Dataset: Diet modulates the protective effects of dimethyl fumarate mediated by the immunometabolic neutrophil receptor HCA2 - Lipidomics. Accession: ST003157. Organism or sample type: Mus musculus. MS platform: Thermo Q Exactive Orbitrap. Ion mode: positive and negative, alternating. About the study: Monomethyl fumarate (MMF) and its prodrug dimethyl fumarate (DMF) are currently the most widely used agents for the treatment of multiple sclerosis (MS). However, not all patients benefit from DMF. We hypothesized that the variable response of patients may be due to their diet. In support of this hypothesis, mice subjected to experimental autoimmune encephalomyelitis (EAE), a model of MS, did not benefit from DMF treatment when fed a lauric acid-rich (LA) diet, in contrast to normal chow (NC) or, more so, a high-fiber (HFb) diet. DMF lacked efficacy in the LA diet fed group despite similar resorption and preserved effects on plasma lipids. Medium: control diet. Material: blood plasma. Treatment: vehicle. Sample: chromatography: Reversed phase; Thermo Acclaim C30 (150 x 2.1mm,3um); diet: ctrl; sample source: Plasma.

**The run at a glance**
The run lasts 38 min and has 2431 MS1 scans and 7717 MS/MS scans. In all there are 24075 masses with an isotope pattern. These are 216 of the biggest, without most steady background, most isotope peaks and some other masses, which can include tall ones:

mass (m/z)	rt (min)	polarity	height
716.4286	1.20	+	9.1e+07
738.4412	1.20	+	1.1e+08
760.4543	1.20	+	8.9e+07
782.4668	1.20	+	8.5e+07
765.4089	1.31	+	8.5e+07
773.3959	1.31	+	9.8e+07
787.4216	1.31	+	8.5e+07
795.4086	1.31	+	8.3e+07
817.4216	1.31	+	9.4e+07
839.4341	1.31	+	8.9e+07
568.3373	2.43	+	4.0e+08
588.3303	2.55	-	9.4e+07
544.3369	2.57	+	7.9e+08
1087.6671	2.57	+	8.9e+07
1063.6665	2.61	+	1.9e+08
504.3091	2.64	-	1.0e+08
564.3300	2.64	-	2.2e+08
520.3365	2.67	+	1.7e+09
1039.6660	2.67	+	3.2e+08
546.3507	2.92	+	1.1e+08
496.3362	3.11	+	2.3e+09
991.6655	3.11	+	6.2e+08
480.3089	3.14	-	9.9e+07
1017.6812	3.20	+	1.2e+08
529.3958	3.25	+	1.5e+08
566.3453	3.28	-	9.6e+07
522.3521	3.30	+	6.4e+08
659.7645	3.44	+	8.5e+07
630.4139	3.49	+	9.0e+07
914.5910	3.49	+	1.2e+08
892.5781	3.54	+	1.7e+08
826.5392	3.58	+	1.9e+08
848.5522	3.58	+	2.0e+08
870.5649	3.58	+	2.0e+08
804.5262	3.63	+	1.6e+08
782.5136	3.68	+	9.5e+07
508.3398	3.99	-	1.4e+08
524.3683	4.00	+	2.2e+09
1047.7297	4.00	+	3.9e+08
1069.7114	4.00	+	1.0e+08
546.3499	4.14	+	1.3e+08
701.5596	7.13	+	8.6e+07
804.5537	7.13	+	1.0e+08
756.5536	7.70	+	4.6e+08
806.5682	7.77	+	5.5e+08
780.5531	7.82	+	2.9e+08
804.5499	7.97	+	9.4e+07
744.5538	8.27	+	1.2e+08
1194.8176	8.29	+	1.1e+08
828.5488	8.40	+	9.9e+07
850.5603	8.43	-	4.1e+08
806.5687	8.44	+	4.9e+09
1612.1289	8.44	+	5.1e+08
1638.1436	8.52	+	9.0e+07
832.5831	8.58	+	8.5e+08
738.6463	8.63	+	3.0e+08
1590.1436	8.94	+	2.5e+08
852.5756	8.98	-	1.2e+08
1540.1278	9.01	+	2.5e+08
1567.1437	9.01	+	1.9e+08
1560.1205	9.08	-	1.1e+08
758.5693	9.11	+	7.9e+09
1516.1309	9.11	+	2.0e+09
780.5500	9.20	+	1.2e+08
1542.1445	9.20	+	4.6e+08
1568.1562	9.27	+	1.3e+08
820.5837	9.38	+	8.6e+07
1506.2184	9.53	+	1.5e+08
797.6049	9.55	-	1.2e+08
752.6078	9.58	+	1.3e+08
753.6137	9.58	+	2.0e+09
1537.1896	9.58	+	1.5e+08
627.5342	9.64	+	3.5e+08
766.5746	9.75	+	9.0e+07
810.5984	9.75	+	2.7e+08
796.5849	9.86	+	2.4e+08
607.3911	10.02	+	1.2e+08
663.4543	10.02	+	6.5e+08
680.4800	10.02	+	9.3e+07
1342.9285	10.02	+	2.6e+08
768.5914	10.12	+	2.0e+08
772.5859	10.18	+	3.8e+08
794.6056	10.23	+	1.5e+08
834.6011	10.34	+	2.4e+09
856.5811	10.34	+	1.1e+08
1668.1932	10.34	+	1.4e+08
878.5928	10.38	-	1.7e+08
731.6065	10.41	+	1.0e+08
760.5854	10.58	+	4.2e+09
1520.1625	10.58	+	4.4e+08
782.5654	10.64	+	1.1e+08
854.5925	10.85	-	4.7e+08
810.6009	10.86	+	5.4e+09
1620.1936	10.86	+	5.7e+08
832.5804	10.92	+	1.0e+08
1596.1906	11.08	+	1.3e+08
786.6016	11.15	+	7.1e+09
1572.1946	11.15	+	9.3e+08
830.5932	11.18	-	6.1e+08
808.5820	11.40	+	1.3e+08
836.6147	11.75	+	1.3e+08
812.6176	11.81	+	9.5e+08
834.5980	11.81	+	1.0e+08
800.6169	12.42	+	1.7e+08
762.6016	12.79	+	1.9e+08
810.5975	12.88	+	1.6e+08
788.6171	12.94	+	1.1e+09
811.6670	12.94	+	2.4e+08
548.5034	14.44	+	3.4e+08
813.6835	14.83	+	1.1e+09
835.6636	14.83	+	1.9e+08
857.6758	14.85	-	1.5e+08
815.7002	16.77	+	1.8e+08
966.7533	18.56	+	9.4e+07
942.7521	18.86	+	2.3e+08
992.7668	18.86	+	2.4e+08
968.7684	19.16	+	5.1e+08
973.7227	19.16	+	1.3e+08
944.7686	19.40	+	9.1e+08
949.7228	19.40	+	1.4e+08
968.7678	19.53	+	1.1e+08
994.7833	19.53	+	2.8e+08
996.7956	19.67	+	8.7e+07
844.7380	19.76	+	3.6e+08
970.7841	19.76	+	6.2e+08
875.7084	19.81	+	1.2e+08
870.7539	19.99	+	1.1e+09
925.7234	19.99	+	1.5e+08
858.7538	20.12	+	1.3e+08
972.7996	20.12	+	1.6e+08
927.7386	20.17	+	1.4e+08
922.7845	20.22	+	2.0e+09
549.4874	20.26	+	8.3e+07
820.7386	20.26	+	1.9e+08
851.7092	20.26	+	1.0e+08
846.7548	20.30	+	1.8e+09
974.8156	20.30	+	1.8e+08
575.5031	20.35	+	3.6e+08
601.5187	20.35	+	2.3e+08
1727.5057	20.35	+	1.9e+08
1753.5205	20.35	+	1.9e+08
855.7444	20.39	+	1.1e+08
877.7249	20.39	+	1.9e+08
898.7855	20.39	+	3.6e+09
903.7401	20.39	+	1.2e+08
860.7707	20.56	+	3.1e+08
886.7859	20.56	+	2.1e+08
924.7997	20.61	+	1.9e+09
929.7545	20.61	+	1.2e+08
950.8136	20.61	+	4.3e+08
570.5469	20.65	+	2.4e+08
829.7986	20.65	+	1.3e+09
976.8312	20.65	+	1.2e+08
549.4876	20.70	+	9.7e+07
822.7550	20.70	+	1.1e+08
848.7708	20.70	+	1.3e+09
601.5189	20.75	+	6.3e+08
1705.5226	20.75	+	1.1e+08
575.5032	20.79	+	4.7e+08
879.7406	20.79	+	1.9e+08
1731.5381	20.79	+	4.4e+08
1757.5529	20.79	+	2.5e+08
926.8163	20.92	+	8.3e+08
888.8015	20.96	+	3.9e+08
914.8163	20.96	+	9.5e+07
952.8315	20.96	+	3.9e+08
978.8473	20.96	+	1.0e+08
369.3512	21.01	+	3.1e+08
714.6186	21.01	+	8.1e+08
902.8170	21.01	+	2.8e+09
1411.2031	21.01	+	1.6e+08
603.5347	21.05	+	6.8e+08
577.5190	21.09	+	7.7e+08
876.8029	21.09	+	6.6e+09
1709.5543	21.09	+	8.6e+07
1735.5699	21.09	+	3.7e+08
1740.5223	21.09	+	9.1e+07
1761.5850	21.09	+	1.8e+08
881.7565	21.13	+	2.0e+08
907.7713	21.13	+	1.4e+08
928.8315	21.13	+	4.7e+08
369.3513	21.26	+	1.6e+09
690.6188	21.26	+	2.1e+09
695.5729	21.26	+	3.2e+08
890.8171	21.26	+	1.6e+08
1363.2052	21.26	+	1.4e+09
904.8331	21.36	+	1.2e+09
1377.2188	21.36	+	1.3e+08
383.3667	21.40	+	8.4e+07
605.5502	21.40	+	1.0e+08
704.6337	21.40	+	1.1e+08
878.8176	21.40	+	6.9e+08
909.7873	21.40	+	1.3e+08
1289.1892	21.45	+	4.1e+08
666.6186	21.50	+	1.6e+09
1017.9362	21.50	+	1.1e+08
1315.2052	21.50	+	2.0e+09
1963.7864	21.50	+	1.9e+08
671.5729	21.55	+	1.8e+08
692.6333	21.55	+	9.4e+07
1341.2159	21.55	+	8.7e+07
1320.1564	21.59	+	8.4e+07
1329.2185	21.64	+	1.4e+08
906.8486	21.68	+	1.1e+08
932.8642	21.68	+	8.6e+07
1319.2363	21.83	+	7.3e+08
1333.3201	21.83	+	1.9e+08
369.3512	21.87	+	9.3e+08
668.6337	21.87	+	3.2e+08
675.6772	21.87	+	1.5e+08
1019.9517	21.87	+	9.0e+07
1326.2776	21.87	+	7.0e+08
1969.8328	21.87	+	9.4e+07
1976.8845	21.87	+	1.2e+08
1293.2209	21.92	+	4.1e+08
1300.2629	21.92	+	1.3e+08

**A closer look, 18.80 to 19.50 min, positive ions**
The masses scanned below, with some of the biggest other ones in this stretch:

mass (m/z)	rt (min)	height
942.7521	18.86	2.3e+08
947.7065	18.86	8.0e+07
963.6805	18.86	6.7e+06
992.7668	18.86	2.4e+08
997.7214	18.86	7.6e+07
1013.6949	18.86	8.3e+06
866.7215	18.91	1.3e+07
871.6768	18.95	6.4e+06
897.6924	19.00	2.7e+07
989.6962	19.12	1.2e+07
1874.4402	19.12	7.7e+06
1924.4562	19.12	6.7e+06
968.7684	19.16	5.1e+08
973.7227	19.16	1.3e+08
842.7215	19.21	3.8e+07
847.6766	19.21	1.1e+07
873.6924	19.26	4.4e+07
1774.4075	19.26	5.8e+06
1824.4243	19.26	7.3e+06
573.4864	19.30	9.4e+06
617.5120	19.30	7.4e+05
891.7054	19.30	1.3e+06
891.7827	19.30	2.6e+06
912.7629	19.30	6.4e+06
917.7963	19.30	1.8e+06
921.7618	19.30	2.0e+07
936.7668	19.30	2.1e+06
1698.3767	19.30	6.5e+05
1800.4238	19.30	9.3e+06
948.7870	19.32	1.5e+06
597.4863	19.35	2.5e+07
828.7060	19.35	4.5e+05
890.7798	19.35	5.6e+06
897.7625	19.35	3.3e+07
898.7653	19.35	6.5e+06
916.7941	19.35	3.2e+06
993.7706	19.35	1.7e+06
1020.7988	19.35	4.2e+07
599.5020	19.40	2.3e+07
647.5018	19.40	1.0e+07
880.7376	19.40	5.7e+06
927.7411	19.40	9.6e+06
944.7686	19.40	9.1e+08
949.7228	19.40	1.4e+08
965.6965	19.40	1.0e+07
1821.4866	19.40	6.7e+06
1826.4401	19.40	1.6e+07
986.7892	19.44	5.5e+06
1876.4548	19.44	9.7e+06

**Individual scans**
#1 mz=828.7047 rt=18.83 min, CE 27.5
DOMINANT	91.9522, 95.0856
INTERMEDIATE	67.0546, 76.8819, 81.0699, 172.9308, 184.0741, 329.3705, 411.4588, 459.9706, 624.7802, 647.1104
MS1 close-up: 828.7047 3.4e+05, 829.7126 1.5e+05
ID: Low-mass fragments fit 95.0856 C7H11+, 81.0699 C6H9+, 67.0546 C5H7+. Formula: undetermined. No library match.

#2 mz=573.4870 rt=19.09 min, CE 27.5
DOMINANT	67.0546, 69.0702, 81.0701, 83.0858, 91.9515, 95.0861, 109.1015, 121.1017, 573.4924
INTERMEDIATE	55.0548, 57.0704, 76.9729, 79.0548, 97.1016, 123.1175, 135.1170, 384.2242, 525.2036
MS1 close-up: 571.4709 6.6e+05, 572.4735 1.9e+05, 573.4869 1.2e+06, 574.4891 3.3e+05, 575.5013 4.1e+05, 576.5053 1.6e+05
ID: Low-mass fragments fit 121.1017 C9H13+, 95.0861 C7H11+, 83.0858 C6H11+, 81.0701 C6H9+, 67.0546 C5H7+. Formula: undetermined. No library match.

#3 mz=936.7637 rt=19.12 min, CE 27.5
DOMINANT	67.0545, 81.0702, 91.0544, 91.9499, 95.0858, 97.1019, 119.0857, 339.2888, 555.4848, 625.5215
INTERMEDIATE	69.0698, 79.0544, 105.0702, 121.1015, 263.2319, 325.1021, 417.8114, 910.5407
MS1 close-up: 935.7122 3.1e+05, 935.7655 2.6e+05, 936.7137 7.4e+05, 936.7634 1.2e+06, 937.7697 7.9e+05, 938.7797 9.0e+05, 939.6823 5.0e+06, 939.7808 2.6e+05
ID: Low-mass fragments fit 97.1019 C7H13+, 95.0858 C7H11+, 91.0544 C7H7+, 81.0702 C6H9+, 67.0545 C5H7+. Possible markers: 91.0544 (benzyl or tropylium). Formula: undetermined. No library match.

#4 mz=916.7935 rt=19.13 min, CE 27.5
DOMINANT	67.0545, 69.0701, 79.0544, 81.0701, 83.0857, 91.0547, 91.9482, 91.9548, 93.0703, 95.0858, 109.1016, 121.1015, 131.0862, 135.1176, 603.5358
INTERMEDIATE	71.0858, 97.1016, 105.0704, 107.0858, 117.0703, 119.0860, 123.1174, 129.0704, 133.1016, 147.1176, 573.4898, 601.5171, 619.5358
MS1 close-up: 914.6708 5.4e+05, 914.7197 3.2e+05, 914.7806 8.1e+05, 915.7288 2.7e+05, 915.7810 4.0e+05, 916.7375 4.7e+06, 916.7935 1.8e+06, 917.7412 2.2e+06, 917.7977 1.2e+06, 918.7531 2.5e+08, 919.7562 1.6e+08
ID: Fragment formulas: 95.0858 C7H11+, 81.0701 C6H9+. Tentative composition C57H106NO7+. The spectrum may be mixed.

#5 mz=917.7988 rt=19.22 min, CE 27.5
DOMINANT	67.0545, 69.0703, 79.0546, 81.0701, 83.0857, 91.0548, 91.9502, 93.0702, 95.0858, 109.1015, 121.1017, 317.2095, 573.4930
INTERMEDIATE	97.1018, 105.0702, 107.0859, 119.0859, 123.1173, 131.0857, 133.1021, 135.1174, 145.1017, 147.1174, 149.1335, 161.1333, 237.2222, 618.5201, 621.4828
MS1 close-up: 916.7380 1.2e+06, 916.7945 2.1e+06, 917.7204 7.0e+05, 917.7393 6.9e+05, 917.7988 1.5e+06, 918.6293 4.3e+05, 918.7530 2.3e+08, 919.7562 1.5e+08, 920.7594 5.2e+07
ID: Tentative composition C57H106NO7+.

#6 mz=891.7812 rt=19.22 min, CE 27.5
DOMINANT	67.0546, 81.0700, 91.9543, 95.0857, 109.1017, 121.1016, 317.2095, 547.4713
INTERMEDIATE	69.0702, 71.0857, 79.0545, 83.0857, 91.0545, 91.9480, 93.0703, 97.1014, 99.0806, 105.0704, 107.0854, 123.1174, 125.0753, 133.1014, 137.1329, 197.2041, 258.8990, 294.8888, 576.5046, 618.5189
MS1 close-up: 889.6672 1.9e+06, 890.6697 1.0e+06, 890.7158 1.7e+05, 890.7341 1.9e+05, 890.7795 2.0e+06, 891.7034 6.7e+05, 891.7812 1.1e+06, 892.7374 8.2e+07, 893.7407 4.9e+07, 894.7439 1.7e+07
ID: Tentative composition C55H104NO7+. The selected precursor is its M+1 isotope peak. (p = 0.81)

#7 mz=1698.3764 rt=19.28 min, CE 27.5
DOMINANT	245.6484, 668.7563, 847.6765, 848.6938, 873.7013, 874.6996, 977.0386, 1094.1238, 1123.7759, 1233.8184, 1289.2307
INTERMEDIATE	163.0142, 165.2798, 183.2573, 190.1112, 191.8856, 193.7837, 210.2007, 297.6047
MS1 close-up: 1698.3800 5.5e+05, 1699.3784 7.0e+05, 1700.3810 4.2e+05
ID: Tentative composition C110H185O12+. This ion alone may not settle the call. Some main peaks are unassigned, so the spectrum may be mixed.

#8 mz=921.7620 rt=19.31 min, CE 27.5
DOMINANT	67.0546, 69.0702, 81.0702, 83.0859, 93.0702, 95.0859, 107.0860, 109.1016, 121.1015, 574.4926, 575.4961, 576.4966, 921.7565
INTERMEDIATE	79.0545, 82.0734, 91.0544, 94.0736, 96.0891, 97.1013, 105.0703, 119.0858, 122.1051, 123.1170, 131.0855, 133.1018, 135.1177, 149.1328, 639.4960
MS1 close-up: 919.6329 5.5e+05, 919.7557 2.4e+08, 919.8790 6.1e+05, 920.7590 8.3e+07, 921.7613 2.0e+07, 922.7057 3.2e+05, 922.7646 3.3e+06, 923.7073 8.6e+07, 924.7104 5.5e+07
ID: Low-mass fragments fit 121.1015 C9H13+, 109.1016 C8H13+, 95.0859 C7H11+, 81.0702 C6H9+, 67.0546 C5H7+. Formula: undetermined. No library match.

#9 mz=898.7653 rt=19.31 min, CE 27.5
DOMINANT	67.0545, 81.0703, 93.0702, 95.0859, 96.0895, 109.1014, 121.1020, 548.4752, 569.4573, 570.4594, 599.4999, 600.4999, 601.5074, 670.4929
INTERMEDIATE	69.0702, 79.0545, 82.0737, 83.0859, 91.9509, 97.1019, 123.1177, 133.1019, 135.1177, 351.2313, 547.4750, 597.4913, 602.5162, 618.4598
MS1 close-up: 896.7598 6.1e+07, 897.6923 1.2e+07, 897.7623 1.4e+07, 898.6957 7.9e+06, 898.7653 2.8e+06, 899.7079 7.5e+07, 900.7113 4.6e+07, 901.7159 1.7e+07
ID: Low-mass fragments fit 109.1014 C8H13+, 95.0859 C7H11+, 93.0702 C7H9+, 81.0703 C6H9+, 67.0545 C5H7+. Formula: undetermined. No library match. The spectrum may be mixed.

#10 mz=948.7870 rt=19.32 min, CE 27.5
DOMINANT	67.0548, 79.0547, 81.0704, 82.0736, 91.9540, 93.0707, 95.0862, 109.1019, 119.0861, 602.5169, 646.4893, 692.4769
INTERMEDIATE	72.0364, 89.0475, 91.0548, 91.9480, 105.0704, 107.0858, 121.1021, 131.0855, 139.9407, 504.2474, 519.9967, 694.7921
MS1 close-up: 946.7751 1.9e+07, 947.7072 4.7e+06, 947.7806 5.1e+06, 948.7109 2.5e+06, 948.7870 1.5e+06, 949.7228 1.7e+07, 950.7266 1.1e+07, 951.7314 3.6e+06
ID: Tentative composition C61H104NO6+. The selected precursor is its M+2 isotope peak. (p = 0.74) The spectrum may be mixed.

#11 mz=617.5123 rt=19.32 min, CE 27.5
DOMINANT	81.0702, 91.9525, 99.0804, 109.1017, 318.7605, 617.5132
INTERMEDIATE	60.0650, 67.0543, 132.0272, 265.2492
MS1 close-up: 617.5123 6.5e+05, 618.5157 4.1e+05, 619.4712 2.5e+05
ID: Low-mass fragments fit 109.1017 C8H13+, 81.0702 C6H9+, 67.0543 C5H7+. Formula: undetermined. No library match.

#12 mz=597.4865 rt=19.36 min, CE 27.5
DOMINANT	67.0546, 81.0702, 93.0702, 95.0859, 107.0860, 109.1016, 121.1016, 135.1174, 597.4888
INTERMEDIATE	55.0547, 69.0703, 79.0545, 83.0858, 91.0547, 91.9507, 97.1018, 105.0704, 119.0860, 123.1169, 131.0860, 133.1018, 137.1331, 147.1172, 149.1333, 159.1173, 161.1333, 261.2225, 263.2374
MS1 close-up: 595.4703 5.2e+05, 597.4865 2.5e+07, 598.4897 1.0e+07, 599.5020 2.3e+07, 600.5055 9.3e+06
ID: Tentative composition C39H65O4+.

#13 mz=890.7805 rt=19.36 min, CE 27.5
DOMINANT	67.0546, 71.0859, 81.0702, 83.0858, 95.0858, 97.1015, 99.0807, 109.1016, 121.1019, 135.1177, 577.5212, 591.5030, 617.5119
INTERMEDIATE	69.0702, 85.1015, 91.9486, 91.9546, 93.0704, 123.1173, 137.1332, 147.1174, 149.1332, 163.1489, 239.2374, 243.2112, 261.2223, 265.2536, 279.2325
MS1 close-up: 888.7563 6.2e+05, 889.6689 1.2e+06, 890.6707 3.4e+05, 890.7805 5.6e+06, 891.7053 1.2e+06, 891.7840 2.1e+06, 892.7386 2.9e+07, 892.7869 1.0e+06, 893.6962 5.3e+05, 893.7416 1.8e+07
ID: Fragments: 577.5212 C37H69O4+, 95.0858 C7H11+, 81.0702 C6H9+. Ion C55H104NO7+, likely [M+NH4]+ of C55H100O7; structure open. (p = 0.94) Class: Glycerolipids.

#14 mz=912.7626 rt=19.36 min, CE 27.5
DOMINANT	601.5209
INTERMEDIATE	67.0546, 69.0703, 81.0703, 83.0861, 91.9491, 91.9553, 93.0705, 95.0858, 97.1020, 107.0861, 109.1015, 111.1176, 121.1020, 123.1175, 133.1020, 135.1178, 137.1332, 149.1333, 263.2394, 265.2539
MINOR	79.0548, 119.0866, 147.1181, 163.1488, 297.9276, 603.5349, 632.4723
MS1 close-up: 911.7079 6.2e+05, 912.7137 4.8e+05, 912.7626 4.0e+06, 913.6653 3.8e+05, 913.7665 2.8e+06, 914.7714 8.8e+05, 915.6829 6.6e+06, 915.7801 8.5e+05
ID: Ion formula C55H103NNaO7+; adduct and structure open. This ion alone may not settle the call. (p = 0.94)

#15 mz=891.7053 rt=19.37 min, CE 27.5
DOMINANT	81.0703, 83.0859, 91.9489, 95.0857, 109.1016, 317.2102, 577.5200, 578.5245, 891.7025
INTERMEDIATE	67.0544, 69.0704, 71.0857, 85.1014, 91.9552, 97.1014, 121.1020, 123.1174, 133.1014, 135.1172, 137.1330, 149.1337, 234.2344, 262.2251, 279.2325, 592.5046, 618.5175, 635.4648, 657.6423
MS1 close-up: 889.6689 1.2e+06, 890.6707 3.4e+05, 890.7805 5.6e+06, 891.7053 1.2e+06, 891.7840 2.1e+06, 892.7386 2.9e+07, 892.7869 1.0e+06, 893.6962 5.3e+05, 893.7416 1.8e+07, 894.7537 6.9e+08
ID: Tentative composition C55H96NaO7+. The spectrum may be mixed.

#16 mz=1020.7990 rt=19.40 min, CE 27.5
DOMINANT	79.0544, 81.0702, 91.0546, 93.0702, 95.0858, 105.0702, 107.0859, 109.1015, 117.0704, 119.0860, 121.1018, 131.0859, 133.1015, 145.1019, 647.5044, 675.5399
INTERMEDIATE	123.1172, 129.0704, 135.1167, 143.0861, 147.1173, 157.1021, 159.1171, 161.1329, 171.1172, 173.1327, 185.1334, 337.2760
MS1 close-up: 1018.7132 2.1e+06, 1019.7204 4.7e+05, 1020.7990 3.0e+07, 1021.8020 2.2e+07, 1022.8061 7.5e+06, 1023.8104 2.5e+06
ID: Assigned product ions: 119.0860 C9H11+, 95.0858 C7H11+, 93.0702 C7H9+, 91.0546 C7H7+, 81.0702 C6H9+, 79.0544 C6H7+. Ion C67H106NO6+, likely [M+NH4]+ of C67H102O6; structure open. (p = 0.93) Class: Glycerolipids.

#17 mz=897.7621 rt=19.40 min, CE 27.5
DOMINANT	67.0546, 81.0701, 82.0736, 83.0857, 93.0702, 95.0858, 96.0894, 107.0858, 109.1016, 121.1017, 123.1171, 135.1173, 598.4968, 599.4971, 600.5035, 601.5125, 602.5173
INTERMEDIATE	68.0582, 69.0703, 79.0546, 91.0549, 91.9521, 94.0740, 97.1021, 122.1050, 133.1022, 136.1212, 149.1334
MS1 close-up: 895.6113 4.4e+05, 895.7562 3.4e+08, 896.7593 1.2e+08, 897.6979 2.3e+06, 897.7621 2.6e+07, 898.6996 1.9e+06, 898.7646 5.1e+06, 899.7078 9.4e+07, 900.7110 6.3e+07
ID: Ion formula C56H101N2O6+; adduct and structure open. This ion alone may not settle the call. (p = 0.98)

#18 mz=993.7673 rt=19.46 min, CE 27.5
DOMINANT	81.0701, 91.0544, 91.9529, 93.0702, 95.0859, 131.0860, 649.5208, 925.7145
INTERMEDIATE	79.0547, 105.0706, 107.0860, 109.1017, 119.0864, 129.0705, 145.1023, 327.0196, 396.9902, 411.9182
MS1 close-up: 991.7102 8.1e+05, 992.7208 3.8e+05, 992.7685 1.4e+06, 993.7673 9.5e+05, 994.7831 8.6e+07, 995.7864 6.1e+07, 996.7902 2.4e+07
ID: Tentative composition C65H102NO6+. The selected precursor is its M+1 isotope peak. (p = 0.70)

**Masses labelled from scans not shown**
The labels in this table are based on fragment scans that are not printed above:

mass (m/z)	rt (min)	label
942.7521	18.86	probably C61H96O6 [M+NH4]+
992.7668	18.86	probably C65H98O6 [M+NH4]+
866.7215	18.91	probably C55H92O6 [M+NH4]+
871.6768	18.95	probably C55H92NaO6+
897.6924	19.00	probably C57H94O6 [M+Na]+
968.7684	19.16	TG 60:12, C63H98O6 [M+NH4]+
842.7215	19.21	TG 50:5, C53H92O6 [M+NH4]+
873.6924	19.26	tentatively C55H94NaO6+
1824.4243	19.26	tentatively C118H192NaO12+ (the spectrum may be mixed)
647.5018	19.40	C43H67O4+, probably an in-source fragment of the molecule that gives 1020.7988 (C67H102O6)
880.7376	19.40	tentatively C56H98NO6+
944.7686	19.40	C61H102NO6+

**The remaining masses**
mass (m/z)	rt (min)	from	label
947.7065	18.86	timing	probably [M+Na]+ of the molecule that gives 942.7521 (C61H96O6)
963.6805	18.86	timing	probably [M+K]+ of the molecule that gives 942.7521 (C61H96O6)
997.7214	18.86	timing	probably [M+Na]+ of the molecule that gives 992.7668 (C65H98O6)
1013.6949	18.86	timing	probably [M+K]+ of the molecule that gives 992.7668 (C65H98O6)
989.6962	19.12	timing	probably [M+K]+ of the molecule that gives 968.7684 (TG 60:12)
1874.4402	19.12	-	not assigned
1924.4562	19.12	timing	probably [2M+Na]+ of the molecule that gives 968.7684 (TG 60:12)
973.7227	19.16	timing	probably [M+Na]+ of the molecule that gives 968.7684 (TG 60:12)
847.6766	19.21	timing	probably [M+Na]+ of the molecule that gives 842.7215 (TG 50:5)
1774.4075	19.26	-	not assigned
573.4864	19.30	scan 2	not assigned
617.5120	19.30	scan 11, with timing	probably an in-source fragment of the molecule that gives 890.7798 (C55H100O7)
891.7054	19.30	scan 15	tentatively C55H96NaO7+ (the spectrum may be mixed)
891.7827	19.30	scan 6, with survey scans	probably an isotope peak of 890.7798
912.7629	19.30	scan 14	probably C55H103NNaO7+
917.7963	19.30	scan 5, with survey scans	probably an isotope peak of 916.7941
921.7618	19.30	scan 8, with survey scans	probably an isotope peak of 918.7529
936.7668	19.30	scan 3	not assigned
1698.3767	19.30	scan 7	tentatively C110H185O12+ (the spectrum may be mixed)
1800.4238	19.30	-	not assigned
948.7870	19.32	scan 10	perhaps an isotope peak of C61H104NO6+
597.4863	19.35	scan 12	tentatively C39H65O4+
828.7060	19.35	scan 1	not assigned
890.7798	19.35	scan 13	probably C55H100O7 [M+NH4]+
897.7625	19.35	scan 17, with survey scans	probably an isotope peak of 894.7532, and not the ion that its scan alone suggests
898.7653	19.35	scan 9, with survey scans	probably an isotope peak of 894.7532
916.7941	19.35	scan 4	tentatively C57H106NO7+ (the spectrum may be mixed)
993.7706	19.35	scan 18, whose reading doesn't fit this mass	not assigned
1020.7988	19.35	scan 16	probably C67H102O6 [M+NH4]+
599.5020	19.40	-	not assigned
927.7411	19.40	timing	probably [M+H]+ of the molecule that gives 944.7686 (C61H98O6)
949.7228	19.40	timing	probably [M+Na]+ of the molecule that gives 944.7686 (C61H98O6)
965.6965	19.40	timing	probably [M+K]+ of the molecule that gives 944.7686 (C61H98O6)
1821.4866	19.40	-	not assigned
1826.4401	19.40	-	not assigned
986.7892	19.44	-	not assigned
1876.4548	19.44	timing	probably [2M+Na]+ of the molecule that gives 944.7686 (C61H98O6)

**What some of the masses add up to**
- At 18.86 min, 3 masses probably come from one molecule, C65H98O6: 992.7668 [M+NH4]+, 997.7214 [M+Na]+ and 1013.6949 [M+K]+.
- At 18.86 min, 3 masses probably come from one molecule, C61H96O6: 942.7521 [M+NH4]+, 947.7065 [M+Na]+ and 963.6805 [M+K]+.
- At 19.16 min, 4 masses probably come from one molecule, TG 60:12 (C63H98O6): 968.7684 [M+NH4]+, 973.7227 [M+Na]+, 989.6962 [M+K]+ and 1924.4562 [2M+Na]+.
- At 19.21 min, 2 masses probably come from one molecule, TG 50:5 (C53H92O6): 842.7215 [M+NH4]+ and 847.6766 [M+Na]+.
- At 19.35 min, 2 masses probably come from one molecule, C67H102O6: 1020.7988 [M+NH4]+ and 647.5018 fragment.
- At 19.35 min, 2 masses probably come from one molecule, C55H100O7: 890.7798 [M+NH4]+ and 617.5120 fragment.
- At 19.40 min, 5 masses probably come from one molecule, C61H98O6: 944.7686 [M+NH4]+, 927.7411 [M+H]+, 949.7228 [M+Na]+, 965.6965 [M+K]+ and 1876.4548 [2M+Na]+.